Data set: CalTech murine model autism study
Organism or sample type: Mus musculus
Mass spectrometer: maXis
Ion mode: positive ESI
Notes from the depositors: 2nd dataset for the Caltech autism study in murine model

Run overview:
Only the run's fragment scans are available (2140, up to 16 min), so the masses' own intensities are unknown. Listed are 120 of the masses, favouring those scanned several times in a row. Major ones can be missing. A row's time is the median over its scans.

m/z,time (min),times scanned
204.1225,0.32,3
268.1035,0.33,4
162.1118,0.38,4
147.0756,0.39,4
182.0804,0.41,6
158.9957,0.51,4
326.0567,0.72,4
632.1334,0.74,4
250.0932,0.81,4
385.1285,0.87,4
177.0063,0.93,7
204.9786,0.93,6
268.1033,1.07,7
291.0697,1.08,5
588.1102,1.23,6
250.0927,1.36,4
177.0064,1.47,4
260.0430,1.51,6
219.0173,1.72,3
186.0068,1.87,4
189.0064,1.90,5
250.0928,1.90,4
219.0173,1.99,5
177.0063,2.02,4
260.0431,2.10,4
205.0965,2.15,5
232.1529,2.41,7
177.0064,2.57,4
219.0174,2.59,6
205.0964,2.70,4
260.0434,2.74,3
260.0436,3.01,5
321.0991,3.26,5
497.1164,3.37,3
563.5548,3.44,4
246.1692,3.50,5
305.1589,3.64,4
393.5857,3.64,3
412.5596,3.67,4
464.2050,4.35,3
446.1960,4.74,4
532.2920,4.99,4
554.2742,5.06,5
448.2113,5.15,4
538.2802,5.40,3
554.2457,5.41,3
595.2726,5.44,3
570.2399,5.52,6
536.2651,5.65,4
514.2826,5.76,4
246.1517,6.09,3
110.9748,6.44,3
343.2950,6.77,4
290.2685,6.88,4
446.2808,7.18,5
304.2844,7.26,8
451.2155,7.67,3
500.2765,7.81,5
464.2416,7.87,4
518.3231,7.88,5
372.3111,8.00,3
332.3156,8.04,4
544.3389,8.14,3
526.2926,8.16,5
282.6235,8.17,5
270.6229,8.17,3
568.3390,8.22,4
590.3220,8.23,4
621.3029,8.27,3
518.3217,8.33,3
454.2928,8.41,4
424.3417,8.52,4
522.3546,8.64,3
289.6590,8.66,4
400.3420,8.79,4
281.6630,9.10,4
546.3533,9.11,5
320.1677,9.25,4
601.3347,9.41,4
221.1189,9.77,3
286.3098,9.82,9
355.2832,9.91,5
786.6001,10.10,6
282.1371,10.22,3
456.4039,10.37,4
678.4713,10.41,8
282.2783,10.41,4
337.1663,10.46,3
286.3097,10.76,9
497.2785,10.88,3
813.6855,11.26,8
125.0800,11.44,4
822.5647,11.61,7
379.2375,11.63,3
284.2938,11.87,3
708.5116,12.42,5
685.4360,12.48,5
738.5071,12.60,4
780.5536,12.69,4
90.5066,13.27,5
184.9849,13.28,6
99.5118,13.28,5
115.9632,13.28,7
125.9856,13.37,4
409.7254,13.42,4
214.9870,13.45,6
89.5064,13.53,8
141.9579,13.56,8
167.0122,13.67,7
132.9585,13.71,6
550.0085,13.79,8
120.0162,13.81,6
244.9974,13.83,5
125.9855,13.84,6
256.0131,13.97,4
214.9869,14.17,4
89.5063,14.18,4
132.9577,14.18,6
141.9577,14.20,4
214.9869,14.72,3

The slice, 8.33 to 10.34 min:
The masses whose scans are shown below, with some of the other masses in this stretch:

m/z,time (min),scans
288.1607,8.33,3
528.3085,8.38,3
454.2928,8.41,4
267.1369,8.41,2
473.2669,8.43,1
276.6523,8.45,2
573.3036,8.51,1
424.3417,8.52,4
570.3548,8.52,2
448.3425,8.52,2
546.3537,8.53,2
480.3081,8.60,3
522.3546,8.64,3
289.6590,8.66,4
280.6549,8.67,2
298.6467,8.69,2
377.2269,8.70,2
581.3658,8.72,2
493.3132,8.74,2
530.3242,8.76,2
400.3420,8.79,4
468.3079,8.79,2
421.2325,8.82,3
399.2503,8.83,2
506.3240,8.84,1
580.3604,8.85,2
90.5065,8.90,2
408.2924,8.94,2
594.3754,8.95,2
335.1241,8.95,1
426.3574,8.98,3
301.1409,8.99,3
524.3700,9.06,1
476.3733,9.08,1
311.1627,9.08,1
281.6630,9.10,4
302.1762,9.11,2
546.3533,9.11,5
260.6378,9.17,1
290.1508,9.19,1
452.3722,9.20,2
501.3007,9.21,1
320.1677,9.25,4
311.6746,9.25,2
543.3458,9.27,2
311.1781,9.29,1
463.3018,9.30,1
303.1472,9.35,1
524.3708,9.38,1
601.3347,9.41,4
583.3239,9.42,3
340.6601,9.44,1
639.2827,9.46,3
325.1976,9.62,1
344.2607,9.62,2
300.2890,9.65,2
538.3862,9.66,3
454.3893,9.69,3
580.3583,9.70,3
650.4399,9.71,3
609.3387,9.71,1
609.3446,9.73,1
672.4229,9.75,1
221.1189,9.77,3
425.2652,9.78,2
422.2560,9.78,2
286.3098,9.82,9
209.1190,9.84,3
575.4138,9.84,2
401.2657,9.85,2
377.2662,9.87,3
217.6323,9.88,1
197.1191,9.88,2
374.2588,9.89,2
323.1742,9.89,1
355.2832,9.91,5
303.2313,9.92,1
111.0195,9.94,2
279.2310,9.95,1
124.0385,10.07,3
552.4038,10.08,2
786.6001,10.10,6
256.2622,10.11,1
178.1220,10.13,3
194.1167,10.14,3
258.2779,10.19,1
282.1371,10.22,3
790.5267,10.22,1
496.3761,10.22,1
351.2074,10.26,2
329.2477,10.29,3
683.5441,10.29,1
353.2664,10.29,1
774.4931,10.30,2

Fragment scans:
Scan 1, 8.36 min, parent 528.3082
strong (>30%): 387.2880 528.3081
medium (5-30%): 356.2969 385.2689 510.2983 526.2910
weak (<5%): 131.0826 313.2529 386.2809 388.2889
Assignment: Composition C27H47NO7P+; not identified further. Class: Glycerophospholipids.
Assigned peaks: 313.2529: C22H33O+ | 356.2969: C24H38NO+ | 385.2689: C18H42O6P+ | 386.2809: C21H41NO3P+ | 387.2880: C25H39O3+ | 510.2983: C27H45NO6P+ loss of H2O | 528.3081: precursor

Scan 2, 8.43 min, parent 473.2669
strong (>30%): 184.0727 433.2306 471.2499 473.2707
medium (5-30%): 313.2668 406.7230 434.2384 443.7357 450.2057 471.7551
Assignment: Tentative formulas, best first: C24H42O7P+ 0.14.

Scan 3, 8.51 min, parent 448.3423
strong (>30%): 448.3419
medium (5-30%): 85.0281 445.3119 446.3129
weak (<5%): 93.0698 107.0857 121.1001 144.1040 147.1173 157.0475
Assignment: Composition C27H46NO4+; not identified further.
Assigned peaks: 85.0281: C4H5O2+ | 93.0698: C7H9+ | 107.0857: C8H11+ | 121.1001: C9H13+ | 147.1173: C11H15+ | 448.3419: precursor

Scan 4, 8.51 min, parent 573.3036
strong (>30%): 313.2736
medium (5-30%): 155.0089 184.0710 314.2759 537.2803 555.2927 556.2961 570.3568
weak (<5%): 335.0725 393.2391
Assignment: Lipid LPI 16:0 (C25H49O12P, [M+H]+); chains and positions are not fixed.
Assigned peaks: 155.0089: C3H8O5P+ | 313.2736: C19H37O3+ | 335.0725: C9H20O11P+ | 393.2391: C19H38O6P+ | 537.2803: C25H46O10P+ loss of 2 H2O | 555.2927: C25H48O11P+ loss of H2O

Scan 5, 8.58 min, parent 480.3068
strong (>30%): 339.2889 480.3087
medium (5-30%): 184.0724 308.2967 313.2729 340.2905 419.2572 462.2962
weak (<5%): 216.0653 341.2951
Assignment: Composition C23H47NO7P+; not identified further. Class: Glycerophospholipids.
Assigned peaks: 184.0724: C5H15NO4P+ | 308.2967: C20H38NO+ | 313.2729: C19H37O3+ | 339.2889: C21H39O3+ | 419.2572: C21H40O6P+ loss of C2H7NO | 462.2962: C23H45NO6P+ loss of H2O | 480.3087: precursor

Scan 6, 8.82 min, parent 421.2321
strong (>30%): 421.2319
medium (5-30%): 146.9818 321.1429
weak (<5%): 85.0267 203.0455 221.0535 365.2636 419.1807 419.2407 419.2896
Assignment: Likely formula C18H39O7P ([M+Na]+, ion C18H39NaO7P+). Class: Organic phosphoric acids and derivatives.
Assigned peaks: 85.0267: C2H6NaO2+ | 146.9818: C2H5NaO4P+ | 221.0535: C6H15NaO5P+ | 321.1429: C12H27NaO6P+ | 421.2319: precursor

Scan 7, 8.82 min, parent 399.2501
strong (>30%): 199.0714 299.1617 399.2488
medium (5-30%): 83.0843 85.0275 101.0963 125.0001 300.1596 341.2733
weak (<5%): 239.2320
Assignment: Appears at about the same time as scan 6, and the two masses fit one molecule, C18H39O7P, as [M+Na]+ there and [M+H]+ here. [M+H]+ of C18H39O7P; probably Tri(butoxyethyl)phosphate, CCCCOCCOP(=O)(OCCOCCCC)OCCOCCCC or a near isomer.
Assigned peaks: 83.0843: C6H11+ | 85.0275: C4H5O2+ | 101.0963: C6H13O+ | 125.0001: C2H6O4P+ | 199.0714: C6H16O5P+ | 299.1617: C12H28O6P+ | 399.2488: precursor
Ranked candidates for C18H39O7P [M+H]+: Tri(butoxyethyl)phosphate, CCCCOCCOP(=O)(OCCOCCCC)OCCOCCCC (43%) | tris[2-(2-methylpropoxy)ethyl] phosphate, CC(C)COCCOP(=O)(OCCOCC(C)C)OCCOCC(C)C (3%) | something else (54%)

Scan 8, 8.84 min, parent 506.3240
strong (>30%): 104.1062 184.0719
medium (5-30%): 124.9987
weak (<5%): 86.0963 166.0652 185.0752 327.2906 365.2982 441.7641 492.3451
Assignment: lysophosphatidylcholine; LPC 17:2; C25H48NO7P; [M+H]+.
Assigned peaks: 104.1062: C5H14NO+ | 124.9987: C2H6O4P+ | 184.0719: C5H15NO4P+

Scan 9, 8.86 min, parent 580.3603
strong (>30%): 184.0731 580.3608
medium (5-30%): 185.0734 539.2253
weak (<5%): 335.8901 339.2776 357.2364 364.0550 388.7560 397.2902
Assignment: Ion formula probably C28H55NO9P+.
Assigned peaks: 184.0731: C5H15NO4P+ | 357.2364: C16H38O6P+ | 580.3608: precursor

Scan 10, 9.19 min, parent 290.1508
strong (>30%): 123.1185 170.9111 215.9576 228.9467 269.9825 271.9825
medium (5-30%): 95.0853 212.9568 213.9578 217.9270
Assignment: Unknown.

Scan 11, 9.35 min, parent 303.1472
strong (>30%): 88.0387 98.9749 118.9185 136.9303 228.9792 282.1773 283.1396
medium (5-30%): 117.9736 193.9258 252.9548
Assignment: Precursor loses HF to 283.1396.

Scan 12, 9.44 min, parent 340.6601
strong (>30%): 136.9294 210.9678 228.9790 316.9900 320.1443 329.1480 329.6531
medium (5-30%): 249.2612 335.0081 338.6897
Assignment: Unassigned.

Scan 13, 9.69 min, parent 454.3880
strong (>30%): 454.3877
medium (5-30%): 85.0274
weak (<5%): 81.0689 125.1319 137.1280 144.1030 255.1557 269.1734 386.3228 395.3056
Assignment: Composition C27H52NO4+; not identified further. Class: Fatty Acyls.
Assigned peaks: 81.0689: C6H9+ | 85.0274: C4H5O2+ | 125.1319: C9H17+ | 269.1734: C15H25O4+ | 386.3228: C22H44NO4+ loss of C5H8 | 454.3877: precursor

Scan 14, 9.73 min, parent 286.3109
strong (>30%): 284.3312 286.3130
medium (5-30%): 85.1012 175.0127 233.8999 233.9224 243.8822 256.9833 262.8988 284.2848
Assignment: Unassigned.

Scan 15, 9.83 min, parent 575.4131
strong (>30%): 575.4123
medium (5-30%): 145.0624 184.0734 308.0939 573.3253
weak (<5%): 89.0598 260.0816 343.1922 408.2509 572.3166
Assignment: No confident match or formula.

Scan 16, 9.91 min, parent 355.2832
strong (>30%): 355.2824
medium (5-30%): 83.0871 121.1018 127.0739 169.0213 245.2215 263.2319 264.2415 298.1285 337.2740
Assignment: Composition C21H39O4+; not identified further.

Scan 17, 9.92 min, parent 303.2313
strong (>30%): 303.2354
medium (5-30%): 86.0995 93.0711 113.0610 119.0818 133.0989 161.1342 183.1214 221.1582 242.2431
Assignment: No annotation.

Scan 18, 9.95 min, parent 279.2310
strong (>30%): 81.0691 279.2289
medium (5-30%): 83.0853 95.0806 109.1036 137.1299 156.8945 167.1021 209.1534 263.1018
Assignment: Ion formula probably C18H31O2+.

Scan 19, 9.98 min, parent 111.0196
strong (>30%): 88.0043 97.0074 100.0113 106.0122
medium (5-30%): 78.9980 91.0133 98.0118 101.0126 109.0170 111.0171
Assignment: Ion formula probably C2H8O3P+. This scan alone may not settle the call. Some main peaks are unassigned, so the spectrum may be mixed.

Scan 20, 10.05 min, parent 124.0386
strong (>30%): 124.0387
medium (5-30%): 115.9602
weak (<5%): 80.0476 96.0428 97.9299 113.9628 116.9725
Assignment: Composition C6H6NO2+; not identified further. This scan alone may not settle the call.

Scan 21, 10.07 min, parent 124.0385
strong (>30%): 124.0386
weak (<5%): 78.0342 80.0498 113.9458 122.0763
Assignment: [M+H]+ of C6H5NO2; best candidate, uncertain: nicotinic acid, O=C(O)c1cccnc1. Class: Pyridines and derivatives.
Assigned peaks: 78.0342: C5H4N+ loss of CH2O2 | 80.0498: C5H6N+ loss of CO2 | 124.0386: precursor
Ranked candidates for C6H5NO2 [M+H]+: nicotinic acid, O=C(O)c1cccnc1 (66%) | Isonicotinic acid, O=C(O)c1ccncc1 (9%) | Picolinic acid, O=C(O)c1ccccn1 (3%) | something else (22%)

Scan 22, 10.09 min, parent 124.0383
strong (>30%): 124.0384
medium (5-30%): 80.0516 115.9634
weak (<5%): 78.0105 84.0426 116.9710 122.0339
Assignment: Ion formula probably C6H6NO2+. This scan alone may not settle the call.

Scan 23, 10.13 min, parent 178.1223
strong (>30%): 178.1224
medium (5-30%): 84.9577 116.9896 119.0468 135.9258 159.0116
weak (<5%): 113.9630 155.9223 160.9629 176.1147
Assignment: Composition C11H16NO+; not identified further. This scan alone may not settle the call.

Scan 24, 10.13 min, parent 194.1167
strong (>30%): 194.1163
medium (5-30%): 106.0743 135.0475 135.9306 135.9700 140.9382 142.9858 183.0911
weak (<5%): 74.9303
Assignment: Ion formula probably C11H16NO2+.

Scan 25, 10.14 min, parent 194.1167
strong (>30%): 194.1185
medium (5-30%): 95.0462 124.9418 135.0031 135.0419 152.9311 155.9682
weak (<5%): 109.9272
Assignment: Ion formula probably C11H16NO2+. This scan alone may not settle the call.

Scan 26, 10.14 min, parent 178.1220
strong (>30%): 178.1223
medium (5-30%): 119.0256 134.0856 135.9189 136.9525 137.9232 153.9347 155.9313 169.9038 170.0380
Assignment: Composition C11H16NO+; not identified further. This scan alone may not settle the call.

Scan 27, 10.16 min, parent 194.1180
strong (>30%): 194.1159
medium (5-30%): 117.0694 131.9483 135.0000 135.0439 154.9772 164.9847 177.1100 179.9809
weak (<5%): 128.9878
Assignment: Ion formula probably C11H16NO2+.

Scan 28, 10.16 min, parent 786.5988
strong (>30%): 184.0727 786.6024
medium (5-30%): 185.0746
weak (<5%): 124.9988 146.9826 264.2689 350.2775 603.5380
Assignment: Ion formula probably C44H85NO8P+.
Assigned peaks: 184.0727: C5H15NO4P+ | 786.6024: precursor

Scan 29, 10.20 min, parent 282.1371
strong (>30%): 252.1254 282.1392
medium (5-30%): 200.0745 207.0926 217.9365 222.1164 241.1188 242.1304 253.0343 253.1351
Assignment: Precursor loses CH2O to 252.1254, C2H4O2 to 222.1164.

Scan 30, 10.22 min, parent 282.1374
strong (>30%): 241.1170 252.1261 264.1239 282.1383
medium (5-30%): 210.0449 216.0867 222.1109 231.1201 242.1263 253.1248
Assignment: Precursor loses CH2O to 252.1261.

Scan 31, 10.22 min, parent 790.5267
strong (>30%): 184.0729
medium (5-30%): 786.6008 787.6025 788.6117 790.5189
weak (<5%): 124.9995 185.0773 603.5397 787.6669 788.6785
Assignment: Ion formula probably C41H77NO11P+. This scan alone may not settle the call.
Assigned peaks: 184.0729: C5H15NO4P+ | 790.5189: precursor

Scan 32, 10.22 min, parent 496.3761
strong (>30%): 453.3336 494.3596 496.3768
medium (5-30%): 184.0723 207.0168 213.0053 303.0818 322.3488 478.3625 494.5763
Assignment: Ion formula probably C25H55NO6P+.

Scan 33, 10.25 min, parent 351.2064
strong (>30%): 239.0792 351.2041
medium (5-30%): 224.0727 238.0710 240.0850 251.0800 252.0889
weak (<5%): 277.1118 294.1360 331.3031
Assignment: Likely formula C22H26N2O2 ([M+H]+, ion C22H27N2O2+).
Assigned peaks: 239.0792: C14H11N2O2+ | 251.0800: C15H11N2O2+ | 351.2041: precursor
Ranked candidates for C22H26N2O2 [M+H]+: 1,4-Bis(butylamino)anthracene-9,10-dione, CCCCNc1ccc(NCCCC)c2c1C(=O)c1ccccc1C2=O (14%) | 1-(butan-2-ylamino)-4-(butylamino)anthracene-9,10-dione, CCCCNc1ccc(NC(C)CC)c2c1C(=O)c1ccccc1C2=O (10%) | 1-amino-4-(octylamino)anthracene-9,10-dione, CCCCCCCCNc1ccc(N)c2c1C(=O)c1ccccc1C2=O (5%) | 1,5-bis(butylamino)anthracene-9,10-dione, CCCCNc1cccc2c1C(=O)c1cccc(NCCCC)c1C2=O (5%) | something else (66%)

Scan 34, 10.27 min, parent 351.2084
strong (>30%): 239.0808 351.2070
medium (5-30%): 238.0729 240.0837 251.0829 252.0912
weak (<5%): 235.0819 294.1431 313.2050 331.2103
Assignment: Likely formula C22H26N2O2 ([M+H]+, ion C22H27N2O2+). This scan alone may not settle the call.
Assigned peaks: 239.0808: C14H11N2O2+ | 251.0829: C15H11N2O2+ | 351.2070: precursor

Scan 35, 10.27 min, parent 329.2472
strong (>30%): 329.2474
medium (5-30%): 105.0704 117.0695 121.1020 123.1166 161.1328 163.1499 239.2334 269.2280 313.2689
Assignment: Ion formula probably C22H33O2+.

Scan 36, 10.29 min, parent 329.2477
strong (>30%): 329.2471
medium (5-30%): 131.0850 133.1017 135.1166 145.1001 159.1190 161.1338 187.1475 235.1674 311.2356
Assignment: Composition C22H33O2+; not identified further.

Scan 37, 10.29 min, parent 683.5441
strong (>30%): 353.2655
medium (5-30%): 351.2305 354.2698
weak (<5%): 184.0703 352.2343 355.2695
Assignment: Composition C38H76NaO8+; not identified further.

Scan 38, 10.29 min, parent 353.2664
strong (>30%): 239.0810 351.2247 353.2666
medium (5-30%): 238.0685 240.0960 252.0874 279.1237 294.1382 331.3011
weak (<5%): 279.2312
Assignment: Composition C19H38NaO4+; not identified further. This ion alone may not settle the call. Some main peaks are unassigned, so the spectrum may be mixed.

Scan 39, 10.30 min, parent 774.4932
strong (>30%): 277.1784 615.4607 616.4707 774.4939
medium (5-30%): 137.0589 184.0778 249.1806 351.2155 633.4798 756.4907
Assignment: Ion formula probably C40H73NO11P+.
Assigned peaks: 137.0589: C8H9O2+ | 277.1784: C17H25O3+ | 351.2155: C20H31O5+ | 616.4707: C34H67NO6P+ | 774.4939: precursor

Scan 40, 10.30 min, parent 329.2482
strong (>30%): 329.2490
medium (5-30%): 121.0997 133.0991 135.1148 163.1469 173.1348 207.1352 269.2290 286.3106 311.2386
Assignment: Composition C22H33O2+; not identified further.

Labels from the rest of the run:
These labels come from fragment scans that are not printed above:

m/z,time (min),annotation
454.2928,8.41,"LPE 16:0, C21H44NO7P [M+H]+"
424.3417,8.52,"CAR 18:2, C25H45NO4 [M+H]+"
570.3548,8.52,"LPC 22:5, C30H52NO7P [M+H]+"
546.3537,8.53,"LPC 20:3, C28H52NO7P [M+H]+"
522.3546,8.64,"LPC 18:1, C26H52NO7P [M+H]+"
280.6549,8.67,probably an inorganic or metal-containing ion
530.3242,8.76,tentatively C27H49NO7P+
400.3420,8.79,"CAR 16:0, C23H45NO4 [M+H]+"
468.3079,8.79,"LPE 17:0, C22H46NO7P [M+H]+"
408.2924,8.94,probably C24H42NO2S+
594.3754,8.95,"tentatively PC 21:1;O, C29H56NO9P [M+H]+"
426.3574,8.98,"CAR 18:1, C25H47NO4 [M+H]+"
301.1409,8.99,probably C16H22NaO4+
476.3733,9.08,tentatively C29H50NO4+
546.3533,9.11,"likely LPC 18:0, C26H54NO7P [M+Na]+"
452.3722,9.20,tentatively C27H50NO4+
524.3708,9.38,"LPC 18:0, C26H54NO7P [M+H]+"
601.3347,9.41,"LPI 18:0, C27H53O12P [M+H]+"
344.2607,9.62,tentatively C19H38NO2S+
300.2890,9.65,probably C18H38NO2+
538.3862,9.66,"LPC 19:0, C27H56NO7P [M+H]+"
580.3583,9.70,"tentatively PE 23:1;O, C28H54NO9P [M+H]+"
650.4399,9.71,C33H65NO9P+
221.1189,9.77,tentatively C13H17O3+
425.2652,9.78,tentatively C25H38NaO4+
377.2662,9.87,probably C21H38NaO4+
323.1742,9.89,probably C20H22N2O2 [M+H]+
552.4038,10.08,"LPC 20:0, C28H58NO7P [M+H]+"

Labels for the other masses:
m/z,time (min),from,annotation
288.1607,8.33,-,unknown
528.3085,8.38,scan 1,C27H47NO7P+
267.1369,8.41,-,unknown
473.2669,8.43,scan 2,unknown
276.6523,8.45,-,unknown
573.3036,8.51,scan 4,"LPI 16:0, C25H49O12P [M+H]+"
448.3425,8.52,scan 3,C27H46NO4+
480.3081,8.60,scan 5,C23H47NO7P+
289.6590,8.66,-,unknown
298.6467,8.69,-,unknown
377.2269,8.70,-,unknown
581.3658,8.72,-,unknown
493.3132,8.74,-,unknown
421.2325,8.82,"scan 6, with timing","probably [M+Na]+ of the molecule that gives 399.2503 (likely Tri(butoxyethyl)phosphate or an isomer), usually a lab contaminant"
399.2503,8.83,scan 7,"likely Tri(butoxyethyl)phosphate or an isomer, C18H39O7P [M+H]+, usually a lab contaminant"
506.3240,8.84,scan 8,"LPC 17:2, C25H48NO7P [M+H]+"
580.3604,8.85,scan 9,tentatively C28H55NO9P+
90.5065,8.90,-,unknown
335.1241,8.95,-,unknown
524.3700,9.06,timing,probably [M+H]+ of the molecule that gives 546.3533 (likely LPC 18:0)
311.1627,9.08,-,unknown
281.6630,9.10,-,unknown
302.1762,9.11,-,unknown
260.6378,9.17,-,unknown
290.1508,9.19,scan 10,unknown
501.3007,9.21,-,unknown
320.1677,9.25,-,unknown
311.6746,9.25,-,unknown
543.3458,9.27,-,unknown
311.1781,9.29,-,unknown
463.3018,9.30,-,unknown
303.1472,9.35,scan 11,unknown
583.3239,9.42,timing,probably [M+H-H2O]+ of the molecule that gives 601.3347 (LPI 18:0)
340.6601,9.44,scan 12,unknown
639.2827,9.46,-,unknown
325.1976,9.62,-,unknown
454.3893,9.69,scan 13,C27H52NO4+
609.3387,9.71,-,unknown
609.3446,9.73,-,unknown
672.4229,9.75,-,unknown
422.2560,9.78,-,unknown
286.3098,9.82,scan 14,unknown
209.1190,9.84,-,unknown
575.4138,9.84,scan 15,unknown
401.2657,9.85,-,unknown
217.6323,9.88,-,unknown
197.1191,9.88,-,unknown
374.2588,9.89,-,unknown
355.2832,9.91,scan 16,probably C21H39O4+
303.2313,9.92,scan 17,unknown
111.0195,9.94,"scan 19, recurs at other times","tentatively C2H8O3P+ (the spectrum may be mixed) (perhaps background, or a peak's tail)"
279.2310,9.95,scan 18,tentatively C18H31O2+
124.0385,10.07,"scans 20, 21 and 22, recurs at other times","tentatively nicotinic acid, C6H5NO2 [M+H]+ (perhaps background, or a peak's tail)"
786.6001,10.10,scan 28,tentatively C44H85NO8P+
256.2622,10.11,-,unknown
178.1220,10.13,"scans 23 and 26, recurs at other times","probably C11H16NO+ (perhaps background, or a peak's tail)"
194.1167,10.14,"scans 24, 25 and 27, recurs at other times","tentatively C11H16NO2+ (perhaps background, or a peak's tail)"
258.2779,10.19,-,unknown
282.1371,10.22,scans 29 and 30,unknown
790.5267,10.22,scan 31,tentatively C41H77NO11P+
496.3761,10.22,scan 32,tentatively C25H55NO6P+
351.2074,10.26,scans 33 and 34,probably C22H26N2O2 [M+H]+
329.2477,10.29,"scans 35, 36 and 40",tentatively C22H33O2+
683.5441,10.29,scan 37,C38H76NaO8+
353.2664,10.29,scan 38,probably C19H38NaO4+ (the spectrum may be mixed)
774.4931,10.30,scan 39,tentatively C40H73NO11P+

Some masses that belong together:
- At 8.83 min, 2 masses probably come from one molecule, likely Tri(butoxyethyl)phosphate or an isomer (C18H39O7P), usually a lab contaminant: 399.2503 [M+H]+ and 421.2325 [M+Na]+.
- At 9.11 min, 2 masses probably come from one molecule, likely LPC 18:0 (C26H54NO7P): 546.3533 [M+Na]+ and 524.3700 [M+H]+.
- At 9.41 min, 2 masses probably come from one molecule, LPI 18:0 (C27H53O12P): 601.3347 [M+H]+ and 583.3239 [M+H-H2O]+.